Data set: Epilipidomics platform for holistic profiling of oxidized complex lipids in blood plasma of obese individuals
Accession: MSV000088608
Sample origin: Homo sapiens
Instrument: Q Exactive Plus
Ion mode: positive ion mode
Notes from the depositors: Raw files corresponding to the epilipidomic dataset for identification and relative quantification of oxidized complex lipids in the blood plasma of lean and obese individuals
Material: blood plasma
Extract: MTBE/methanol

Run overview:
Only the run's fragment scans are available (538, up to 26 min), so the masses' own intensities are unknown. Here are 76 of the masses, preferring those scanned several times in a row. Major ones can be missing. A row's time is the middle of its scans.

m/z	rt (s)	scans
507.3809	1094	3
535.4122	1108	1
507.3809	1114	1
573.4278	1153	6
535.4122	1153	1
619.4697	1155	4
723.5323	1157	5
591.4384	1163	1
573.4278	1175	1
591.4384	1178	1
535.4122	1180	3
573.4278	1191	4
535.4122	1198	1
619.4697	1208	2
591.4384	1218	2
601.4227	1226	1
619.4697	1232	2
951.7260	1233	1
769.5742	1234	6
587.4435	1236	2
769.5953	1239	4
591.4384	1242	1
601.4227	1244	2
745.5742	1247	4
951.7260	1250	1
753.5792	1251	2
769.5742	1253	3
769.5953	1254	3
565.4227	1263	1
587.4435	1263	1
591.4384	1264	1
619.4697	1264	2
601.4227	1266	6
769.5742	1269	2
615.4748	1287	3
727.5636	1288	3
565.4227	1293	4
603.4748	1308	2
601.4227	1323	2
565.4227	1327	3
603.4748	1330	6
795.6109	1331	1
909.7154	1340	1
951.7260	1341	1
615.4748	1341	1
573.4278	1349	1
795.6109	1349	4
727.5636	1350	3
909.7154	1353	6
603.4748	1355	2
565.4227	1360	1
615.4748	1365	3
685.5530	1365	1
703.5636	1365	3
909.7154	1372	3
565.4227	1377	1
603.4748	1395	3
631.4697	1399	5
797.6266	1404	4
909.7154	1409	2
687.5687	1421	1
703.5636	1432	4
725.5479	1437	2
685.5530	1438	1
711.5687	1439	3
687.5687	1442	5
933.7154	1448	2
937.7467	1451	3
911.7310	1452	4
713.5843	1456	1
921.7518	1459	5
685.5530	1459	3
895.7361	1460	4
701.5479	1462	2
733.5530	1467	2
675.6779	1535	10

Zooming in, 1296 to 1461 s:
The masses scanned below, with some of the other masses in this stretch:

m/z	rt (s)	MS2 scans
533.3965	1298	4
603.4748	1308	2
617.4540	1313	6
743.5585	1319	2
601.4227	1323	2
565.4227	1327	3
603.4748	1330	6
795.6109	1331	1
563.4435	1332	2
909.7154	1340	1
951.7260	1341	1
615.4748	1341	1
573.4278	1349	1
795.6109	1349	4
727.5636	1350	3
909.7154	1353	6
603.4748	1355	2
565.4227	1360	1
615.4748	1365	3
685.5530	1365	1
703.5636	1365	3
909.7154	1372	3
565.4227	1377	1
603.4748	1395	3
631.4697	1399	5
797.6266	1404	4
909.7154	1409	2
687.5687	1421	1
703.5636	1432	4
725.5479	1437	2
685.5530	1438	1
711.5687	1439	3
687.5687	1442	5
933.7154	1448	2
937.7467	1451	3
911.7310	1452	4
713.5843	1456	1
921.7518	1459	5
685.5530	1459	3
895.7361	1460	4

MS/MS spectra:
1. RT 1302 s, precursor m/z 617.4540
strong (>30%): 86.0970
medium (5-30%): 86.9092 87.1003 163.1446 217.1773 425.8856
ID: Small ions: 163.1446 C7H19N2O2+, 86.0970 C5H12N+. Commonly read as 86.0970 (leucine or isoleucine immonium), though other structures fit. Formula: undetermined. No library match.

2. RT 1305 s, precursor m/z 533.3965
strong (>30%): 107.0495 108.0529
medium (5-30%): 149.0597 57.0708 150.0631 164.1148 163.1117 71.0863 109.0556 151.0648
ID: Small ions: 107.0495 C7H7O+, 71.0863 C5H11+. Formula: undetermined. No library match.

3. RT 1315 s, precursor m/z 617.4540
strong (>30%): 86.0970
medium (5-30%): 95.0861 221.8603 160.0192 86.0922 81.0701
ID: Small ions: 95.0861 C7H11+, 86.0970 C5H12N+, 81.0701 C6H9+. Commonly read as 86.0970 (leucine or isoleucine immonium), though other structures fit. Formula: undetermined. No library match.

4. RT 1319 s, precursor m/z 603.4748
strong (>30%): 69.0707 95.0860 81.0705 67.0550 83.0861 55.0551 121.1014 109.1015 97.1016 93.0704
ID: Small ions: 121.1014 C9H13+, 109.1015 C8H13+, 97.1016 C7H13+, 95.0860 C7H11+, 93.0704 C7H9+, 83.0861 C6H11+, 81.0705 C6H9+. Formula: undetermined. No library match.

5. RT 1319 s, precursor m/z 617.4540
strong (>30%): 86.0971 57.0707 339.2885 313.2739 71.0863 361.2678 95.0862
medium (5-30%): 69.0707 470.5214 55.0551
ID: Small ions: 95.0862 C7H11+, 86.0971 C5H12N+, 71.0863 C5H11+. Commonly read as 86.0971 (leucine or isoleucine immonium), though other structures fit. Formula: undetermined. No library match.

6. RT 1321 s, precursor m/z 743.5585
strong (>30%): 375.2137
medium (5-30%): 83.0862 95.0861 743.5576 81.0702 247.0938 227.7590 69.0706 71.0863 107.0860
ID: Small ions: 107.0860 C8H11+, 95.0861 C7H11+, 83.0862 C6H11+, 81.0702 C6H9+, 71.0863 C5H11+, 69.0706 C5H9+. Formula: undetermined. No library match.

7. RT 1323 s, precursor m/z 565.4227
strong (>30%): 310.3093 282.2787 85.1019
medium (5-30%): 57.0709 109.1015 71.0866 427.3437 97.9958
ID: Small ions: 109.1015 C8H13+, 85.1019 C6H13+. Formula: undetermined. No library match.

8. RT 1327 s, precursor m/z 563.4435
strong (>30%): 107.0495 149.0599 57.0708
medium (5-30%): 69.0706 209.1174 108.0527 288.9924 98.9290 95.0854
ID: Small ions: 107.0495 C7H7O+, 95.0854 C7H11+, 69.0706 C5H9+. Formula: undetermined. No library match.

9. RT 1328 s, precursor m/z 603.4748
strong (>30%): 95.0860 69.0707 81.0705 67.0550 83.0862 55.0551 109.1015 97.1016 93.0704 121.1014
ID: Small ions: 121.1014 C9H13+, 109.1015 C8H13+, 97.1016 C7H13+, 95.0860 C7H11+, 93.0704 C7H9+, 83.0862 C6H11+, 81.0705 C6H9+. Formula: undetermined. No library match.

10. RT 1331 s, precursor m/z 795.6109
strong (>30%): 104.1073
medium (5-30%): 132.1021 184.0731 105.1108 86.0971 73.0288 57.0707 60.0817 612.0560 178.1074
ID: Small ions: 132.1021 C6H14NO2+, 104.1073 C5H14NO+, 86.0971 C5H12N+, 73.0288 C3H5O2+. Commonly read as 104.1073 (choline), though other structures fit. Formula: undetermined. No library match.

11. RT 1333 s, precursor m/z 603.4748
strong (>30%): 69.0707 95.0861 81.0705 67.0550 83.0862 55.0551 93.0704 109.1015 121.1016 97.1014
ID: Small ions: 121.1016 C9H13+, 109.1015 C8H13+, 97.1014 C7H13+, 95.0861 C7H11+, 93.0704 C7H9+, 83.0862 C6H11+, 81.0705 C6H9+. Formula: undetermined. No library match.

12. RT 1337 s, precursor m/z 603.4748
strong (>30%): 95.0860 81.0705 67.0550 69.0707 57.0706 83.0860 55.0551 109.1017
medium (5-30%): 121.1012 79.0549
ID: Small ions: 109.1017 C8H13+, 95.0860 C7H11+, 83.0860 C6H11+, 81.0705 C6H9+, 79.0549 C6H7+. Formula: undetermined. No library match.

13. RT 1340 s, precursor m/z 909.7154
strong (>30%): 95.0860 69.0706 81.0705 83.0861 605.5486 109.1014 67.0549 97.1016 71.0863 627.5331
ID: Ion formula probably C55H98NaO8+.
Peak formulas, by exact mass:
  m/z 67.0549 C5H7+
  m/z 69.0706 C5H9+
  m/z 71.0863 C5H11+
  m/z 81.0705 C6H9+
  m/z 83.0861 C6H11+
  m/z 95.0860 C7H11+
  m/z 97.1016 C7H13+
  m/z 109.1014 C8H13+
  m/z 627.5331 C39H72NaO4+

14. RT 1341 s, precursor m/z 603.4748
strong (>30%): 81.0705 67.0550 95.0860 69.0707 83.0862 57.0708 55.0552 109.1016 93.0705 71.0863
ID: Small ions: 109.1016 C8H13+, 95.0860 C7H11+, 93.0705 C7H9+, 83.0862 C6H11+, 81.0705 C6H9+. Formula: undetermined. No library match.

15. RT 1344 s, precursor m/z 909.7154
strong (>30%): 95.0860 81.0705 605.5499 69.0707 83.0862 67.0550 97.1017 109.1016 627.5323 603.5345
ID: Ion formula probably C55H98NaO8+.
Peak formulas, by exact mass:
  m/z 67.0550 C5H7+
  m/z 69.0707 C5H9+
  m/z 81.0705 C6H9+
  m/z 83.0862 C6H11+
  m/z 95.0860 C7H11+
  m/z 97.1017 C7H13+
  m/z 109.1016 C8H13+
  m/z 603.5345 C37H72NaO4+
  m/z 605.5499 C37H74NaO4+

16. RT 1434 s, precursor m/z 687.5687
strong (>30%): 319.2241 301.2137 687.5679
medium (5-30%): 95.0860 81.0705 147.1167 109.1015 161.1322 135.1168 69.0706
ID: Ion formula probably C45H76NaO3+.

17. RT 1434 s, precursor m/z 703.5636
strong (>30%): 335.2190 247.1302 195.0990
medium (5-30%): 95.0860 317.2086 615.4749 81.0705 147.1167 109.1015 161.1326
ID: Ion formula probably C45H76NaO4+. Confidence 0.71.
Peak formulas, by exact mass:
  m/z 81.0705 C6H9+
  m/z 95.0860 C7H11+
  m/z 109.1015 C8H13+
  m/z 147.1167 C11H15+
  m/z 161.1326 C12H17+
  m/z 195.0990 C9H16NaO3+

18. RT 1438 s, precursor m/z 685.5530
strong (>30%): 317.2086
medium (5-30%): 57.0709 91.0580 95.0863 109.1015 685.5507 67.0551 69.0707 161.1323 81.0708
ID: Ion formula probably C45H74NaO3+.

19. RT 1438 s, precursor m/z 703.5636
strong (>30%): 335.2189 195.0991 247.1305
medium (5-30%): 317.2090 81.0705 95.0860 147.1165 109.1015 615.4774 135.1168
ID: Ion formula probably C45H76NaO4+. Confidence 0.71.
Peak formulas, by exact mass:
  m/z 81.0705 C6H9+
  m/z 95.0860 C7H11+
  m/z 109.1015 C8H13+
  m/z 135.1168 C10H15+
  m/z 147.1165 C11H15+
  m/z 195.0991 C9H16NaO3+
  m/z 247.1305 C13H20NaO3+
  m/z 615.4774 C40H64NaO3+ (loss of C5H12O)

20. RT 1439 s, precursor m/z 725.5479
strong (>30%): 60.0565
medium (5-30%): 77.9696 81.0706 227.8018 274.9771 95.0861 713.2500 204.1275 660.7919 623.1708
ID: Small ions: 95.0861 C7H11+, 81.0706 C6H9+. Formula: undetermined. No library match.

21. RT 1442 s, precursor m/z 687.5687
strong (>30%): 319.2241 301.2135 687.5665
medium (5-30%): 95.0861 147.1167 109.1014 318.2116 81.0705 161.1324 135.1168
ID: Ion formula probably C45H76NaO3+.

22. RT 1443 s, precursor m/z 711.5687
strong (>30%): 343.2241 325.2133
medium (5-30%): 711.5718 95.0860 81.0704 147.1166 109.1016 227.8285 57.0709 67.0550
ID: Ion formula probably C47H76NaO3+.

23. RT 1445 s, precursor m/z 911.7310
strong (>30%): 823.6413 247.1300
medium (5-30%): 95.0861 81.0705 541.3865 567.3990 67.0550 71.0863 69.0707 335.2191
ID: Small ions: 95.0861 C7H11+, 81.0705 C6H9+, 71.0863 C5H11+. Formula: undetermined. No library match.

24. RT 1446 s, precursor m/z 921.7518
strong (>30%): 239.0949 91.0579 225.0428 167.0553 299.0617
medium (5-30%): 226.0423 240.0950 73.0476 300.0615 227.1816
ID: Likely siloxane background ion. Confidence 0.95.

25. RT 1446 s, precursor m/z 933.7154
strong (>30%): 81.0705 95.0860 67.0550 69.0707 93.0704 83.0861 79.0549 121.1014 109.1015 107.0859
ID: Small ions: 121.1014 C9H13+, 109.1015 C8H13+, 107.0859 C8H11+, 95.0860 C7H11+, 93.0704 C7H9+, 83.0861 C6H11+, 81.0705 C6H9+, 79.0549 C6H7+. Formula: undetermined. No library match.

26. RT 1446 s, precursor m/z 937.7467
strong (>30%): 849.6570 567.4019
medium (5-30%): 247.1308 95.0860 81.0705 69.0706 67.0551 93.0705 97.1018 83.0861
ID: Ion formula probably C57H102NaO8+. Confidence 0.68.
Peak formulas, by exact mass:
  m/z 67.0551 C5H7+
  m/z 69.0706 C5H9+
  m/z 81.0705 C6H9+
  m/z 83.0861 C6H11+
  m/z 93.0705 C7H9+
  m/z 95.0860 C7H11+
  m/z 97.1018 C7H13+
  m/z 247.1308 C13H20NaO3+

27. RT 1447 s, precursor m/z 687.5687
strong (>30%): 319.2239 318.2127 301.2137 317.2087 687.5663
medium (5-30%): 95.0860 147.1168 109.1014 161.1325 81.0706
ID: C45H76NaO3+; most likely C45H76O3 as [M+Na]+. No structure assigned.

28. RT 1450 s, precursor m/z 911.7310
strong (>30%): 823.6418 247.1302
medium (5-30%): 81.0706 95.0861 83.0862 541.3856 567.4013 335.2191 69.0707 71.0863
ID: Small ions: 95.0861 C7H11+, 83.0862 C6H11+, 81.0706 C6H9+, 71.0863 C5H11+. Formula: undetermined. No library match.

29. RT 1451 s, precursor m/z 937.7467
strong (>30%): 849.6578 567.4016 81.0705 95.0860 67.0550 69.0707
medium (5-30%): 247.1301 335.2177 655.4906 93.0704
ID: Ion formula probably C57H102NaO8+. Confidence 0.68.
Peak formulas, by exact mass:
  m/z 67.0550 C5H7+
  m/z 69.0707 C5H9+
  m/z 81.0705 C6H9+
  m/z 93.0704 C7H9+
  m/z 95.0860 C7H11+

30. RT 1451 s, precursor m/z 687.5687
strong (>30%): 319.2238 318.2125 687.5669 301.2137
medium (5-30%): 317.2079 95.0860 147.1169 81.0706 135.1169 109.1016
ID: Ion formula probably C45H76NaO3+.

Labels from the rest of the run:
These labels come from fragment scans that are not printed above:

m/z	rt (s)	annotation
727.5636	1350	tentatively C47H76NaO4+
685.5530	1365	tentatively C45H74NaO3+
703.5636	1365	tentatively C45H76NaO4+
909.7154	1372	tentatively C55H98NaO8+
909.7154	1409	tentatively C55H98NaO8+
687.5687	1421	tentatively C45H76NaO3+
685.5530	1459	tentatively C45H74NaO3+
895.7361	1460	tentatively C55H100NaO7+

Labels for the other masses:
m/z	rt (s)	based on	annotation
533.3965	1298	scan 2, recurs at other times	unknown (perhaps background, or a peak's tail)
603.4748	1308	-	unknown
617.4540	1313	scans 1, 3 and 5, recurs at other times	unknown (perhaps background, or a peak's tail)
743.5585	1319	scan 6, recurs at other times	unknown (perhaps background, or a peak's tail)
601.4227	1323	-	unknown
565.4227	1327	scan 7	unknown
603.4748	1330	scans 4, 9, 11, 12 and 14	unknown
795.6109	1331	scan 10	unknown
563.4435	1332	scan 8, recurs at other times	unknown (perhaps background, or a peak's tail)
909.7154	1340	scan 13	tentatively C55H98NaO8+
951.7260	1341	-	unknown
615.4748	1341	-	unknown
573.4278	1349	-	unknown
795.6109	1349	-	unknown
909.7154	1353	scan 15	tentatively C55H98NaO8+
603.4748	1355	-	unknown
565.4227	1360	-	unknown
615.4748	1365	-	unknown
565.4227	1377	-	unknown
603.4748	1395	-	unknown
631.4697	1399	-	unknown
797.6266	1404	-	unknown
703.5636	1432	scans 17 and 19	tentatively C45H76NaO4+
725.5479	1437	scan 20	unknown
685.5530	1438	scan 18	tentatively C45H74NaO3+
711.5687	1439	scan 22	tentatively C47H76NaO3+
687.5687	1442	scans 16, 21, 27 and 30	probably C45H76O3 [M+Na]+
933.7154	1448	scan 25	unknown
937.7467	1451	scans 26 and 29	tentatively C57H102NaO8+
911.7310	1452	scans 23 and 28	unknown
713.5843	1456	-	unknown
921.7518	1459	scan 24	probably a siloxane background ion